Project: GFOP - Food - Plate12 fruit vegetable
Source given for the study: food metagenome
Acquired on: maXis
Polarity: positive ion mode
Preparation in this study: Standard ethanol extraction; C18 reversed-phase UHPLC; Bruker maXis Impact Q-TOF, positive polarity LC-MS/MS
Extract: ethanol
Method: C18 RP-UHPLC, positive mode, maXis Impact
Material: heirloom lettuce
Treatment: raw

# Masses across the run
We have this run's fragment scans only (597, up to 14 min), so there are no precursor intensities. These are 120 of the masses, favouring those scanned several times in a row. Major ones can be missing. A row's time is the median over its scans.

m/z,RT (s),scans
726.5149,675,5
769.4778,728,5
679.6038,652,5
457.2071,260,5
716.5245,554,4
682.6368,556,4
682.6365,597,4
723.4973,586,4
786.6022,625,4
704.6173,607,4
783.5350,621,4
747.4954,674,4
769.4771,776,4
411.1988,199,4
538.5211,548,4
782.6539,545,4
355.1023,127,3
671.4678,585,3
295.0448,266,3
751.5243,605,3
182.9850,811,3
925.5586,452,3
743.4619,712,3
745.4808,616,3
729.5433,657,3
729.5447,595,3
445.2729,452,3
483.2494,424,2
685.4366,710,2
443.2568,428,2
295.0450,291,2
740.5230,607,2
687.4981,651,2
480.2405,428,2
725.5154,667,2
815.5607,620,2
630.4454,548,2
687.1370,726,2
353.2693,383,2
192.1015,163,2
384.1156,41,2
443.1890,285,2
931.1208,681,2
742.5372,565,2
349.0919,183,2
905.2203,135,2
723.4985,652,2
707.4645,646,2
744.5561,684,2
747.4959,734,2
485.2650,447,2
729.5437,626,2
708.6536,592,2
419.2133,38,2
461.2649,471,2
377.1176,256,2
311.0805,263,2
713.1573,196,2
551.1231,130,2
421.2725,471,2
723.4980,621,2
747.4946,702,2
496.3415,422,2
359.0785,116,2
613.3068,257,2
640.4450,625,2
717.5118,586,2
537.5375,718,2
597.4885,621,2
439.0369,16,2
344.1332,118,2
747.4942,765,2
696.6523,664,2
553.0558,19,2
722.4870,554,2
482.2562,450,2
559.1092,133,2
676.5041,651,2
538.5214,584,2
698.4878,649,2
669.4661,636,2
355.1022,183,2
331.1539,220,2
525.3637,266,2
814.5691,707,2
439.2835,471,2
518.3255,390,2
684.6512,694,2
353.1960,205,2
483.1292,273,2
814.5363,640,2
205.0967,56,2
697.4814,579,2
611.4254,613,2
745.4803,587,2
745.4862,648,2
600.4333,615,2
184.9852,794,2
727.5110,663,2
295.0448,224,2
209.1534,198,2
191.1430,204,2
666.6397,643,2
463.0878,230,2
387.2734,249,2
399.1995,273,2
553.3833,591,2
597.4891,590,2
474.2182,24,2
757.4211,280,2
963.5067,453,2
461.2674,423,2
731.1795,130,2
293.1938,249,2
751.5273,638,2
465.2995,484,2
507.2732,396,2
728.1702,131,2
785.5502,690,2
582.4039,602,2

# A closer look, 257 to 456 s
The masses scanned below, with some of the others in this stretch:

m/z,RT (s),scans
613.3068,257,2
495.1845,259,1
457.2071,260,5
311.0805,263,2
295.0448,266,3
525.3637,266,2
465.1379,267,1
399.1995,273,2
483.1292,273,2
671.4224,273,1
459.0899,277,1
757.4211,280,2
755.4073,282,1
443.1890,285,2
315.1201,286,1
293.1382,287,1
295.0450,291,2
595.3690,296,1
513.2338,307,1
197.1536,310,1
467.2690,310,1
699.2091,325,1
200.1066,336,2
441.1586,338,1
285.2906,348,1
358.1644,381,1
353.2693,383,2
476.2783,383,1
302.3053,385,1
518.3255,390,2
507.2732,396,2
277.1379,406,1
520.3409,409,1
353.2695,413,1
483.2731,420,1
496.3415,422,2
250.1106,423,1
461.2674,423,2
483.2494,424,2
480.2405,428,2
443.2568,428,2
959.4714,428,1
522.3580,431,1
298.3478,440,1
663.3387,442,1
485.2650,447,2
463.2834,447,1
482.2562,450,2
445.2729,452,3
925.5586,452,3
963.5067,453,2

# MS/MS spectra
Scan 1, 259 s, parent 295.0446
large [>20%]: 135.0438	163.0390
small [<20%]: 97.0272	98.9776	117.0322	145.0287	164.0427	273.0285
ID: Composition C13H11O8+; not identified further. Likely class: Cinnamic acids and derivatives.
Annotated peaks: 163.0390 = C9H7O3+ | 145.0287 = C9H5O2+ | 135.0438 = C8H7O2+ | 117.0322 = C8H5O+

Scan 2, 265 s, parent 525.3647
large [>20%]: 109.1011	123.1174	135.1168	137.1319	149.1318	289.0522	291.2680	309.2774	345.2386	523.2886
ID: Fragments with one fitting formula: 135.1168 C10H15+, 123.1174 C9H15+, 109.1011 C8H13+.

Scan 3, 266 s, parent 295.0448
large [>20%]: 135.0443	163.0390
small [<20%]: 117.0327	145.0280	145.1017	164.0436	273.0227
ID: Composition C13H11O8+; not identified further. Likely class: Cinnamic acids and derivatives.
Annotated peaks: 163.0390 = C9H7O3+ | 145.0280 = C9H5O2+ | 135.0443 = C8H7O2+ | 117.0327 = C8H5O+

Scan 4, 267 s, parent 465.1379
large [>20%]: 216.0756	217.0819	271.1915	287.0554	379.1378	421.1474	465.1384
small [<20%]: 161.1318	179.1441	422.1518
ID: Ion C20H26NaO11+, likely [M+Na]+ of C20H26O11; structure open. A better scan would help confirm this.
Ranked candidates for C20H26O11 [M+Na]+: 14% CC=Cc1cc(OC)c(OC2OC(COC(=O)CC(=O)O)C(O)C(O)C2O)c(OC)c1 (in silico) | 86% other
Annotated peaks: 465.1384 = C20H26NaO11+ precursor | 421.1474 = C19H26NaO9+ (CO2 lost) | 217.0819 = C11H14NaO3+ | 179.1441 = C12H19O+ | 161.1318 = C12H17+

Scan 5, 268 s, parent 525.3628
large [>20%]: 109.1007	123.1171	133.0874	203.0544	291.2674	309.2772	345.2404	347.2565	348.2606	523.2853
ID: Fragments with one fitting formula: 123.1171 C9H15+.

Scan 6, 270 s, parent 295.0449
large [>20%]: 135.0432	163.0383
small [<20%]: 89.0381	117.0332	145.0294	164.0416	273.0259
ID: Composition C13H11O8+; not identified further. Likely class: Cinnamic acids and derivatives.
Annotated peaks: 163.0383 = C9H7O3+ | 145.0294 = C9H5O2+ | 135.0432 = C8H7O2+ | 117.0332 = C8H5O+

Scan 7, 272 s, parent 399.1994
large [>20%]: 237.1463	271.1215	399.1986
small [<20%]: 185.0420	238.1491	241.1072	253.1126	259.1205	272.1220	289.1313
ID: Ion C18H32NaO8+, likely [M+Na]+ of C18H32O8; structure open. Likely class: Fatty Acyls.
Annotated peaks: 399.1986 = C18H32NaO8+ precursor | 237.1463 = C12H22NaO3+ | 185.0420 = C6H10NaO5+

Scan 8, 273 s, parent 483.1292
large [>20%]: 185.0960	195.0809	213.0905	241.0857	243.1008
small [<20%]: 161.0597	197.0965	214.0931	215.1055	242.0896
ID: [M+H]+ of C25H22O10; probably lactucopicrin, C=C1C(=O)OC2C3C(COC(=O)C(=O)O)=CC(=O)C3=C(C)CC(OC(=O)Cc3ccc(O)cc3)C12 or a near isomer.
Ranked candidates for C25H22O10 [M+H]+: 48% lactucopicrin, C=C1C(=O)OC2C3C(COC(=O)C(=O)O)=CC(=O)C3=C(C)CC(OC(=O)Cc3ccc(O)cc3)C12 | 52% other
Annotated peaks: 243.1008 = C15H15O3+ | 241.0857 = C15H13O3+ | 215.1055 = C14H15O2+ | 213.0905 = C14H13O2+ | 197.0965 = C14H13O+ | 195.0809 = C14H11O+ | 185.0960 = C13H13O+ | 161.0597 = C10H9O2+

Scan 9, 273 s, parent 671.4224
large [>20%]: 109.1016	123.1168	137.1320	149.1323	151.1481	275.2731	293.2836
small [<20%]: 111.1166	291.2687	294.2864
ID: Ion C32H63O14+, likely [M+H]+ of C32H62O14; structure open.
Annotated peaks: 293.2836 = C20H37O+ | 291.2687 = C20H35O+ | 275.2731 = C20H35+ | 151.1481 = C11H19+ | 149.1323 = C11H17+ | 137.1320 = C10H17+ | 123.1168 = C9H15+ | 111.1166 = C8H15+ | 109.1016 = C8H13+

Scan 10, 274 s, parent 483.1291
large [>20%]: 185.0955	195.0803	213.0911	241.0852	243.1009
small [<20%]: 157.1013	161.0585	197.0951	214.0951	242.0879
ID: [M+H]+ of C25H22O10; probably lactucopicrin, C=C1C(=O)OC2C3C(COC(=O)C(=O)O)=CC(=O)C3=C(C)CC(OC(=O)Cc3ccc(O)cc3)C12 or a near isomer.
Ranked candidates for C25H22O10 [M+H]+: 48% lactucopicrin, C=C1C(=O)OC2C3C(COC(=O)C(=O)O)=CC(=O)C3=C(C)CC(OC(=O)Cc3ccc(O)cc3)C12 | 52% other
Annotated peaks: 243.1009 = C15H15O3+ | 241.0852 = C15H13O3+ | 213.0911 = C14H13O2+ | 197.0951 = C14H13O+ | 195.0803 = C14H11O+ | 185.0955 = C13H13O+ | 161.0585 = C10H9O2+ | 157.1013 = C12H13+

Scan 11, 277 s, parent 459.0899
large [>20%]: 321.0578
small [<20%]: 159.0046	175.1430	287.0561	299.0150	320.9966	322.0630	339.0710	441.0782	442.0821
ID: Ion C20H20NaO11+, likely [M+Na]+ of C20H20O11; structure open.
Annotated peaks: 441.0782 = C20H18NaO10+ (H2O lost) | 321.0578 = C13H14NaO8+ | 299.0150 = C13H8NaO7+ | 287.0561 = C15H11O6+ | 159.0046 = C7H4NaO3+

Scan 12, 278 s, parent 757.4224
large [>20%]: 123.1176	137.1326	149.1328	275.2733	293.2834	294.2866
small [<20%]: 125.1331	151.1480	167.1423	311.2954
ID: Fragments with one fitting formula: 151.1480 C11H19+, 149.1328 C11H17+, 137.1326 C10H17+, 125.1331 C9H17+, 123.1176 C9H15+. Candidate ion formulas, none certain: C35H65O17+ 0.26.

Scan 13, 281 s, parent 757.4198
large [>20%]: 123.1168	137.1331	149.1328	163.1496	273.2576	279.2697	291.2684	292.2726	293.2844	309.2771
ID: Fragments with one fitting formula: 163.1496 C12H19+, 149.1328 C11H17+, 137.1331 C10H17+, 123.1168 C9H15+.

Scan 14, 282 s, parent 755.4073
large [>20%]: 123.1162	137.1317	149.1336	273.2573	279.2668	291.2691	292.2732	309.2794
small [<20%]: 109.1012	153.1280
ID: Fragments with one fitting formula: 149.1336 C11H17+, 109.1012 C8H13+.

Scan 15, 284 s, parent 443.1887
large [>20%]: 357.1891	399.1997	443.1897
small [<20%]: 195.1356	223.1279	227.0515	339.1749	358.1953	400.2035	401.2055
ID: Ion C19H32NaO10+, likely [M+Na]+ of C19H32O10; structure open.
Annotated peaks: 443.1897 = C19H32NaO10+ precursor | 399.1997 = C18H32NaO8+ (CO2 lost) | 357.1891 = C16H30NaO7+ (C3H2O3 lost) | 195.1356 = C10H20NaO2+

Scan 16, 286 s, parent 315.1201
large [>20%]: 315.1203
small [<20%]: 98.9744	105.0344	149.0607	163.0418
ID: [M+H]+ of C18H18O5; best candidate, uncertain: Diethylene glycol dibenzoate, O=C(OCCOCCOC(=O)c1ccccc1)c1ccccc1.
Ranked candidates for C18H18O5 [M+H]+: 52% Diethylene glycol dibenzoate, O=C(OCCOCCOC(=O)c1ccccc1)c1ccccc1 | 48% other
Annotated peaks: 315.1203 = C18H19O5+ precursor | 149.0607 = C9H9O2+ | 105.0344 = C7H5O+

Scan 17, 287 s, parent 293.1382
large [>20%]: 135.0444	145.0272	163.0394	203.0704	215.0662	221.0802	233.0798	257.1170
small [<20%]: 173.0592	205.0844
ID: Ion C16H21O5+, likely [M+H]+ of C16H20O5; structure open.
Annotated peaks: 257.1170 = C16H17O3+ (2 H2O lost) | 233.0798 = C13H13O4+ (C3H8O lost) | 221.0802 = C12H13O4+ (C4H8O lost) | 205.0844 = C12H13O3+ (C4H8O2 lost) | 203.0704 = C12H11O3+ (C4H10O2 lost) | 173.0592 = C11H9O2+ | 163.0394 = C9H7O3+ | 145.0272 = C9H5O2+ | 135.0444 = C8H7O2+

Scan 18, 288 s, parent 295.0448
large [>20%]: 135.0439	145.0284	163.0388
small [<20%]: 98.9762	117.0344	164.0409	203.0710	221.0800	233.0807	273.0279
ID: Composition C13H11O8+; not identified further. Likely class: Cinnamic acids and derivatives.
Annotated peaks: 163.0388 = C9H7O3+ | 145.0284 = C9H5O2+ | 135.0439 = C8H7O2+ | 117.0344 = C8H5O+

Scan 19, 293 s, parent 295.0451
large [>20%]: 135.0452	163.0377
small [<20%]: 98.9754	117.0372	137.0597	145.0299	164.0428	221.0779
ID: Composition C13H11O8+; not identified further. Likely class: Cinnamic acids and derivatives.
Annotated peaks: 163.0377 = C9H7O3+ | 135.0452 = C8H7O2+

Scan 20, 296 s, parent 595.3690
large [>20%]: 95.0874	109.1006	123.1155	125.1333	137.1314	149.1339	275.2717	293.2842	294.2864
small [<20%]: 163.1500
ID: Tentative composition C29H55O12+.
Annotated peaks: 293.2842 = C20H37O+ | 275.2717 = C20H35+ | 149.1339 = C11H17+ | 137.1314 = C10H17+ | 125.1333 = C9H17+ | 109.1006 = C8H13+

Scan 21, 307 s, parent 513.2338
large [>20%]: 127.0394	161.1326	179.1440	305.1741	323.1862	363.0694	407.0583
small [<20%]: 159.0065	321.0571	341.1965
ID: Fragments with one fitting formula: 161.1326 C12H17+.

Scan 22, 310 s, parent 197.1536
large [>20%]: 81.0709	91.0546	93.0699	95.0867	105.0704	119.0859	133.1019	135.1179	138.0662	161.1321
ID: Composition C12H21O2+; not identified further.
Annotated peaks: 161.1321 = C12H17+ (2 H2O lost) | 135.1179 = C10H15+ (C2H6O2 lost) | 133.1019 = C10H13+ | 119.0859 = C9H11+ | 105.0704 = C8H9+ | 95.0867 = C7H11+ | 93.0699 = C7H9+ | 91.0546 = C7H7+ | 81.0709 = C6H9+

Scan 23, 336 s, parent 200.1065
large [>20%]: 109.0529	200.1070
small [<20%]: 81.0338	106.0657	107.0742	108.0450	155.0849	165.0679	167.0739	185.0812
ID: Ion C13H14NO+, likely [M+H]+ of C13H13NO; structure open. Likely class: Benzene and substituted derivatives.
Annotated peaks: 200.1070 = C13H14NO+ precursor | 108.0450 = C6H6NO+ (C7H8 lost) | 106.0657 = C7H8N+ (C6H6O lost) | 81.0338 = C5H5O+

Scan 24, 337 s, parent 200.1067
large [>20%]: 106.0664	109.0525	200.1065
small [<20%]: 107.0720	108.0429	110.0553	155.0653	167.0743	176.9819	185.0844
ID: Tentatively 3-(4-methylanilino)phenol, Cc1ccc(Nc2cccc(O)c2)cc1 or a related isomer (C13H13NO, [M+H]+). Likely class: Benzene and substituted derivatives.
Annotated peaks: 200.1065 = C13H14NO+ precursor | 106.0664 = C7H8N+ (C6H6O lost)

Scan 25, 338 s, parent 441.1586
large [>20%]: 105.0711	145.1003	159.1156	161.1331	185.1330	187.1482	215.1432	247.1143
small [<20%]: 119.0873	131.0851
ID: Fragments with one fitting formula: 161.1331 C12H17+, 105.0711 C8H9+.

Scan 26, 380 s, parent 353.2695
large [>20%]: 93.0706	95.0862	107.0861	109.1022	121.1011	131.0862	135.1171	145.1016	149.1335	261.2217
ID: Composition C21H37O4+; not identified further.
Annotated peaks: 261.2217 = C18H29O+ (C3H8O3 lost) | 149.1335 = C11H17+ | 145.1016 = C11H13+ | 135.1171 = C10H15+ | 131.0862 = C10H11+ | 121.1011 = C9H13+ | 109.1022 = C8H13+ | 107.0861 = C8H11+ | 95.0862 = C7H11+ | 93.0706 = C7H9+

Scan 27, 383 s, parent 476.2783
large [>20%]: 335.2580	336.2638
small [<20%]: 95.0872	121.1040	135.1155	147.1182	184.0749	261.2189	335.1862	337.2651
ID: Composition C23H43NO7P+; not identified further. Likely class: Glycerophospholipids.
Annotated peaks: 335.2580 = C21H35O3+ | 147.1182 = C11H15+ | 135.1155 = C10H15+

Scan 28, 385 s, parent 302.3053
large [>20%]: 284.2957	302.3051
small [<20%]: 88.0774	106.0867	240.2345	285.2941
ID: Composition C18H40NO2+; not identified further.
Annotated peaks: 302.3051 = C18H40NO2+ precursor | 284.2957 = C18H38NO+ (H2O lost)

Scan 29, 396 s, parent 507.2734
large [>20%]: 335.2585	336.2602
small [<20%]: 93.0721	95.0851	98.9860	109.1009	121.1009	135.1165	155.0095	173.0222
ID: Probably LPG 18:3, C24H43O9P, as [M+H]+.
Annotated peaks: 335.2585 = C21H35O3+ | 155.0095 = C3H8O5P+ | 135.1165 = C10H15+ | 121.1009 = C9H13+ | 109.1009 = C8H13+ | 95.0851 = C7H11+

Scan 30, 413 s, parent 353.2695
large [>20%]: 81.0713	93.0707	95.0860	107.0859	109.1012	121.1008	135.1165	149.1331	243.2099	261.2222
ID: Ion C21H37O4+, likely [M+H]+ of C21H36O4; structure open.
Annotated peaks: 261.2222 = C18H29O+ (C3H8O3 lost) | 243.2099 = C18H27+ | 149.1331 = C11H17+ | 135.1165 = C10H15+ | 121.1008 = C9H13+ | 109.1012 = C8H13+ | 107.0859 = C8H11+ | 95.0860 = C7H11+ | 93.0707 = C7H9+ | 81.0713 = C6H9+

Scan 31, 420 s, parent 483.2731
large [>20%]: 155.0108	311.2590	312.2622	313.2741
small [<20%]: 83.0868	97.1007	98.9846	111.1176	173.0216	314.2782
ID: A weak lead: LPG 16:1, C22H43O9P, [M+H]+.
Annotated peaks: 313.2741 = C19H37O3+ | 311.2590 = C19H35O3+ | 155.0108 = C3H8O5P+ | 98.9846 = H4O4P+ | 97.1007 = C7H13+

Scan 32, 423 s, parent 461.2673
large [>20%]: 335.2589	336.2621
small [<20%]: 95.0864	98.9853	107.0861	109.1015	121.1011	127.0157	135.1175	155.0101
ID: Ion C23H42O7P+, likely [M+H]+ of C23H41O7P; structure open. Likely class: Glycerophospholipids.
Ranked candidates for C23H41O7P [M+H]+: 44% CCC=CCC=CCC=CCCCCCCCC(=O)OCC(O)COP(=O)(O)OCC | 4% CCC=CCC=CCC=CCCCCCCCC(=O)OC(CO)COP(=O)(O)OCC (in silico) | 52% other
Annotated peaks: 335.2589 = C21H35O3+ | 155.0101 = C3H8O5P+ | 135.1175 = C10H15+ | 127.0157 = C2H8O4P+ | 121.1011 = C9H13+ | 109.1015 = C8H13+ | 107.0861 = C8H11+ | 98.9853 = H4O4P+ | 95.0864 = C7H11+

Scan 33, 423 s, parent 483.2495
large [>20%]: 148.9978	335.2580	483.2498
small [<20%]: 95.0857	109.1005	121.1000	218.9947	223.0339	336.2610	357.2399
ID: Comes out with scan 32, and the two masses fit one molecule, C23H41O7P, as [M+H]+ there and [M+Na]+ here. The ion is then C23H41NaO7P+.
Ranked candidates for C23H41O7P [M+Na]+: 43% CCC=CCC=CCC=CCCCCCCCC(=O)OCC(O)COP(=O)(O)OCC | 3% CCC=CCC=CCC=CCCCCCCCC(=O)OC(CO)COP(=O)(O)OCC (in silico) | 54% other
Annotated peaks: 483.2498 = C23H41NaO7P+ precursor | 223.0339 = C5H13NaO6P+ | 148.9978 = C2H7NaO4P+ | 109.1005 = C8H13+ | 95.0857 = C7H11+

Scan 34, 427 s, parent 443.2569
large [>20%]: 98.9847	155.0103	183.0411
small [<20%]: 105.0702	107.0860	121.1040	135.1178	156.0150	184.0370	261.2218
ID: Elutes with scan 32, and together they fit one molecule, C23H41O7P, as [M+H]+ there and [M+H-H2O]+ here. That would make the ion C23H40O6P+.
Annotated peaks: 261.2218 = C18H29O+ | 183.0411 = C5H12O5P+ | 155.0103 = C3H8O5P+ | 107.0860 = C8H11+ | 98.9847 = H4O4P+

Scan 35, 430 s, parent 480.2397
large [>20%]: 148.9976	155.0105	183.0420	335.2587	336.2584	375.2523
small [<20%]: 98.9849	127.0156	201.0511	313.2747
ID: Not annotated.

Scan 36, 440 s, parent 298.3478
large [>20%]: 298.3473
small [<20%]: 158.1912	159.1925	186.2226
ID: Composition C20H44N+; not identified further. Likely class: Organonitrogen compounds.
Annotated peaks: 298.3473 = C20H44N+ precursor | 186.2226 = C12H28N+ | 158.1912 = C10H24N+

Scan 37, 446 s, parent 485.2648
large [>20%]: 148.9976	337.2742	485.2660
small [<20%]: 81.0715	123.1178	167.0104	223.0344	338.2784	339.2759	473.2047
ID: Tentatively CCCCCC=CCC=CCCCCCCCC(=O)OCC(O)COP(=O)(O)OCC or a related isomer (C23H43O7P, [M+Na]+). Likely class: Glycerophospholipids.
Ranked candidates for C23H43O7P [M+Na]+: 35% CCCCCC=CCC=CCCCCCCCC(=O)OCC(O)COP(=O)(O)OCC | 7% CCCCCC=CCC=CCCCCCCCC(=O)OCC(O)COP(=O)(OC)OC (in silico) | 58% other
Annotated peaks: 485.2660 = C23H43NaO7P+ precursor | 223.0344 = C5H13NaO6P+ | 148.9976 = C2H7NaO4P+ | 123.1178 = C9H15+

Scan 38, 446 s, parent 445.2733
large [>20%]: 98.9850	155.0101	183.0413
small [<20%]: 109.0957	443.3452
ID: Tentative composition C23H42O6P+. Another ion of the same compound would help confirm this.
Annotated peaks: 183.0413 = C5H12O5P+ | 155.0101 = C3H8O5P+ | 98.9850 = H4O4P+

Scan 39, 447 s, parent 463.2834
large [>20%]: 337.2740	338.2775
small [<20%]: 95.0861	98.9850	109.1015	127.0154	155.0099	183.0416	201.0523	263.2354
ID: Elutes with scan 37, and together they fit one molecule, C23H43O7P, as [M+Na]+ there and [M+H]+ here. Tentatively CCCCCC=CCC=CCCCCCCCC(=O)OCC(O)COP(=O)(O)OCC or a related isomer (C23H43O7P, [M+H]+). Likely class: Glycerophospholipids.
Ranked candidates for C23H43O7P [M+H]+: 41% CCCCCC=CCC=CCCCCCCCC(=O)OCC(O)COP(=O)(O)OCC | 5% CCCCCC=CCC=CCCCCCCCC(=O)OC(CO)COP(=O)(O)OCC (in silico) | 54% other
Annotated peaks: 337.2740 = C21H37O3+ | 263.2354 = C18H31O+ | 201.0523 = C5H14O6P+ | 183.0416 = C5H12O5P+ | 155.0099 = C3H8O5P+ | 127.0154 = C2H8O4P+ | 109.1015 = C8H13+ | 98.9850 = H4O4P+ | 95.0861 = C7H11+

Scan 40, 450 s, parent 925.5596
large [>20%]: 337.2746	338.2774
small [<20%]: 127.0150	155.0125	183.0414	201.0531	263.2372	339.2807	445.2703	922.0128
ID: Tentatively CCCCCC=CCC=CCCCCCCCC(=O)OCC(O)COP(=O)(O)OCC or a related isomer (C23H43O7P, [2M+H]+). Likely class: Glycerophospholipids. Another ion of the same compound would help confirm this.
Annotated peaks: 337.2746 = C21H37O3+ | 183.0414 = C5H12O5P+

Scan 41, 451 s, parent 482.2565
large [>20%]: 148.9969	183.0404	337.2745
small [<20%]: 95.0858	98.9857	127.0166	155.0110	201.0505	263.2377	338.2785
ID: Fragments with one fitting formula: 95.0858 C7H11+.

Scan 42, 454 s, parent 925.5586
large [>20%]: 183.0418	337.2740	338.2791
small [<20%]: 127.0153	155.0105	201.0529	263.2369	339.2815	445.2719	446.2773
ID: Tentative composition C46H87O14P2+. Another ion of the same compound would help confirm this.
Annotated peaks: 337.2740 = C21H37O3+ | 263.2369 = C18H31O+ | 201.0529 = C5H14O6P+ | 183.0418 = C5H12O5P+ | 155.0105 = C3H8O5P+ | 127.0153 = C2H8O4P+

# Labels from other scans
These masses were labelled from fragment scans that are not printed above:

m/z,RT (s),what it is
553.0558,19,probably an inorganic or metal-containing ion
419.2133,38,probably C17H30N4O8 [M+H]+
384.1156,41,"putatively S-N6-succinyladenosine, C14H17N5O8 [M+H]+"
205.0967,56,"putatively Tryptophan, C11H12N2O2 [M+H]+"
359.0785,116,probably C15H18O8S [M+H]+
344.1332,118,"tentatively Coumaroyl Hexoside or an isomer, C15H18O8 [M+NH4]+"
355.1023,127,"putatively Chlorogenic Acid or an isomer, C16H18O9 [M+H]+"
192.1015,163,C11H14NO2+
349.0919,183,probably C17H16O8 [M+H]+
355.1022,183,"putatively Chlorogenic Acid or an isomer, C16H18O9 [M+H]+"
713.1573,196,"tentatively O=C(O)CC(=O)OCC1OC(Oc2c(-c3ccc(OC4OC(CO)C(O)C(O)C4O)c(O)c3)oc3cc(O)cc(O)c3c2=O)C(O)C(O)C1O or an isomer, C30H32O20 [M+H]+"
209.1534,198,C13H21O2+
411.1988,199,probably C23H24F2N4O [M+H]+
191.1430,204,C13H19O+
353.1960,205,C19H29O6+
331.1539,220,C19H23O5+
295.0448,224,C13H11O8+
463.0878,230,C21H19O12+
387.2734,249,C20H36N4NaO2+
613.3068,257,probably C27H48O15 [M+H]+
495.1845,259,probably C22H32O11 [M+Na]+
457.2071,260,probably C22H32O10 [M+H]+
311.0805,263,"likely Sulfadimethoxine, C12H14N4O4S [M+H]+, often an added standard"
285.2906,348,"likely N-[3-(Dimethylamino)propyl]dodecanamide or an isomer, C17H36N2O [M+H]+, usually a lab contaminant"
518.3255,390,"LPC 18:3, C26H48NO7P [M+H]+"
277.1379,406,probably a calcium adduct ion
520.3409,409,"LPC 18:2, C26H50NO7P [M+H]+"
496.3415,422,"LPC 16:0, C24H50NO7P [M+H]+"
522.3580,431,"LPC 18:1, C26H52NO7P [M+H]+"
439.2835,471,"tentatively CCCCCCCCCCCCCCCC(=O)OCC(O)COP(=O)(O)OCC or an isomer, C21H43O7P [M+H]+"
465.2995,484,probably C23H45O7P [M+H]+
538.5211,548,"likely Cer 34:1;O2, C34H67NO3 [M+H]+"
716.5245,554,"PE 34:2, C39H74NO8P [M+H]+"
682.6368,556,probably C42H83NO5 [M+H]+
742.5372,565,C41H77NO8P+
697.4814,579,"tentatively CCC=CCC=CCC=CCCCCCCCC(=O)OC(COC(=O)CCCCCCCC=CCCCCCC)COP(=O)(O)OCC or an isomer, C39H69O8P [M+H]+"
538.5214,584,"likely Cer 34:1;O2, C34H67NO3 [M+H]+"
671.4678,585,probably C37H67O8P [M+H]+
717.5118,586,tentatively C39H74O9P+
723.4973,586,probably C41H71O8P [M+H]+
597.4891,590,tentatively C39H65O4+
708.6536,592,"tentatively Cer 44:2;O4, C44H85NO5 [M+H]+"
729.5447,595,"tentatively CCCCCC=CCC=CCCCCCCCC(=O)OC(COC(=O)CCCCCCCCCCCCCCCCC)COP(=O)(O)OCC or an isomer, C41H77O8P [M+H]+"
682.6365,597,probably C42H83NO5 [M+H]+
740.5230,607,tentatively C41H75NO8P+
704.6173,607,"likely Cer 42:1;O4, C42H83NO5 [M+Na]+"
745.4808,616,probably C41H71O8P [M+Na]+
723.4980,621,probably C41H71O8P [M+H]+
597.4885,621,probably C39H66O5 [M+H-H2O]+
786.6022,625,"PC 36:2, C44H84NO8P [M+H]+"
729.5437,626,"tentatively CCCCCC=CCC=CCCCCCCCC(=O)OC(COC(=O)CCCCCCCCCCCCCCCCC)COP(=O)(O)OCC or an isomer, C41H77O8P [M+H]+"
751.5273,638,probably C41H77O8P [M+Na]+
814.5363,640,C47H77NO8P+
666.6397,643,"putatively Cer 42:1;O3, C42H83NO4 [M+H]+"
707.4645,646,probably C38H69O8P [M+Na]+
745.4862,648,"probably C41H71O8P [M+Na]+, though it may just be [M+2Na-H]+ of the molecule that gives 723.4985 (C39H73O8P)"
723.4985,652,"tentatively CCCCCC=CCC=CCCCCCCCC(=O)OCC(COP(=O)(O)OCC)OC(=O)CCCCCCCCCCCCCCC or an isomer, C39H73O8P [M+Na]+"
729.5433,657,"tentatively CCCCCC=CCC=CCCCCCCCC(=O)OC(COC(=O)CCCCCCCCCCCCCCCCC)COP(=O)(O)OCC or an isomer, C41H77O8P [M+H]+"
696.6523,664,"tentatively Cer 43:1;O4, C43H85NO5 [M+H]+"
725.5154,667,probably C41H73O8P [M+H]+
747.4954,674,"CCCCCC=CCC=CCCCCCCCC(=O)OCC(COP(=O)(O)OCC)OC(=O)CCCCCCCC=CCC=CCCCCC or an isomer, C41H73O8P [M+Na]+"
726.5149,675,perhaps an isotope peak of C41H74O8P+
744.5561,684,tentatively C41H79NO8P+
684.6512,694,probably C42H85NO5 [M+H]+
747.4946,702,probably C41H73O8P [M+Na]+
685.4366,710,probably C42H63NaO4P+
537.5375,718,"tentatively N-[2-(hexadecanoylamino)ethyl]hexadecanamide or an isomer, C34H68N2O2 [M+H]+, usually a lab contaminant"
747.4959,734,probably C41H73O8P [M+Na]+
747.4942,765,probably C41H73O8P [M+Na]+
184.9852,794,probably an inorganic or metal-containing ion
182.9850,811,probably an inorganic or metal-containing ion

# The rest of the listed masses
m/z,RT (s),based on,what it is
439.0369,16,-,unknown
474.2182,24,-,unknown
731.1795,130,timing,probably [2M+Na]+ of the molecule that gives 355.1023 (putatively Chlorogenic Acid or an isomer)
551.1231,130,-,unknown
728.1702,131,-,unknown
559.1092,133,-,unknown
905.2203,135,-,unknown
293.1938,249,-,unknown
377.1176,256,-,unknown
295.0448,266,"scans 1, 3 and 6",C13H11O8+
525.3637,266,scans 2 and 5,unknown
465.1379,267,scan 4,probably C20H26O11 [M+Na]+
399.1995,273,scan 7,probably C18H32O8 [M+Na]+
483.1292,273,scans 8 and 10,"likely lactucopicrin or an isomer, C25H22O10 [M+H]+"
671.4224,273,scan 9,probably C32H62O14 [M+H]+
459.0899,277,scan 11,probably C20H20O11 [M+Na]+
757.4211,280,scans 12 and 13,unknown
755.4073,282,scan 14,unknown
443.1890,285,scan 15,probably C19H32O10 [M+Na]+
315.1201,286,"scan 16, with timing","tentatively Diethylene glycol dibenzoate, C18H18O5 [M+H]+, usually a lab contaminant, though it may just be [M+Na]+ of the molecule that gives 293.1382 (C16H20O5)"
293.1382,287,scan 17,probably C16H20O5 [M+H]+
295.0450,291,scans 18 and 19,C13H11O8+
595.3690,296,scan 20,tentatively C29H55O12+
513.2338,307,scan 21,unknown
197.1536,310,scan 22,C12H21O2+
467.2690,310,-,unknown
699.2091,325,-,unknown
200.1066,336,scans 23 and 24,"tentatively 3-(4-methylanilino)phenol or an isomer, C13H13NO [M+H]+"
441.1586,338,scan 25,unknown
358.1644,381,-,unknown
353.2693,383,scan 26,C21H37O4+
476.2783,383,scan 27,C23H43NO7P+
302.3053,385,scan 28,C18H40NO2+
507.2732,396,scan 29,"likely LPG 18:3, C24H43O9P [M+H]+"
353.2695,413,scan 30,probably C21H36O4 [M+H]+
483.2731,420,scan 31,"tentatively LPG 16:1, C22H43O9P [M+H]+"
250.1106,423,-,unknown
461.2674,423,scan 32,probably C23H41O7P [M+H]+
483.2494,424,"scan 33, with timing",probably [M+Na]+ of the molecule that gives 461.2674 (C23H41O7P)
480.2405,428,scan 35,unknown
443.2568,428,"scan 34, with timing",probably [M+H-H2O]+ of the molecule that gives 461.2674 (C23H41O7P)
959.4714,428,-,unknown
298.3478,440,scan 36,C20H44N+
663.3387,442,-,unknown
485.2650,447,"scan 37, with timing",probably [M+Na]+ of the molecule that gives 463.2834 (tentatively CCCCCC=CCC=CCCCCCCCC(=O)OCC(O)COP(=O)(O)OCC or an isomer)
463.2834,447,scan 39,"tentatively CCCCCC=CCC=CCCCCCCCC(=O)OCC(O)COP(=O)(O)OCC or an isomer, C23H43O7P [M+H]+"
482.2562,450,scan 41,unknown
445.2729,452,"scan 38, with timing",probably [M+H-H2O]+ of the molecule that gives 463.2834 (tentatively CCCCCC=CCC=CCCCCCCCC(=O)OCC(O)COP(=O)(O)OCC or an isomer)
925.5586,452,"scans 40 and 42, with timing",probably [2M+H]+ of the molecule that gives 463.2834 (tentatively CCCCCC=CCC=CCCCCCCCC(=O)OCC(O)COP(=O)(O)OCC or an isomer)
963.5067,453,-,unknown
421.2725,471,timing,probably [M+H-H2O]+ of the molecule that gives 439.2835 (tentatively CCCCCCCCCCCCCCCC(=O)OCC(O)COP(=O)(O)OCC or an isomer)
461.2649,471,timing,probably [M+Na]+ of the molecule that gives 439.2835 (tentatively CCCCCCCCCCCCCCCC(=O)OCC(O)COP(=O)(O)OCC or an isomer)
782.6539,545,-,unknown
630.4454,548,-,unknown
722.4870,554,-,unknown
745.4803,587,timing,probably [M+Na]+ of the molecule that gives 723.4973 (C41H71O8P)
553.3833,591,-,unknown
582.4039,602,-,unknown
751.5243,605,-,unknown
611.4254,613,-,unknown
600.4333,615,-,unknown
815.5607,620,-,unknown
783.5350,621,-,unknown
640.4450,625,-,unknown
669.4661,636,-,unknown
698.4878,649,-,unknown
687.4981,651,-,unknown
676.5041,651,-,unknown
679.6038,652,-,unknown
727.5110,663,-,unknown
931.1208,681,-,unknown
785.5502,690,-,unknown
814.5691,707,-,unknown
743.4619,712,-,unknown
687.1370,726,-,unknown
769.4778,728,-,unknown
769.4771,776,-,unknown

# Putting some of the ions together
- At 127 s, 2 masses probably come from one molecule, putatively Chlorogenic Acid or an isomer (C16H18O9): 355.1023 [M+H]+ and 731.1795 [2M+Na]+.
- At 423 s, 3 masses probably come from one molecule, C23H41O7P: 461.2674 [M+H]+, 483.2494 [M+Na]+ and 443.2568 [M+H-H2O]+.
- At 447 s, 4 masses probably come from one molecule, tentatively CCCCCC=CCC=CCCCCCCCC(=O)OCC(O)COP(=O)(O)OCC or an isomer (C23H43O7P): 463.2834 [M+H]+, 485.2650 [M+Na]+, 445.2729 [M+H-H2O]+ and 925.5586 [2M+H]+.
- At 471 s, 3 masses probably come from one molecule, tentatively CCCCCCCCCCCCCCCC(=O)OCC(O)COP(=O)(O)OCC or an isomer (C21H43O7P): 439.2835 [M+H]+, 461.2649 [M+Na]+ and 421.2725 [M+H-H2O]+.
- At 586 s, 2 masses probably come from one molecule, C41H71O8P: 723.4973 [M+H]+ and 745.4803 [M+Na]+.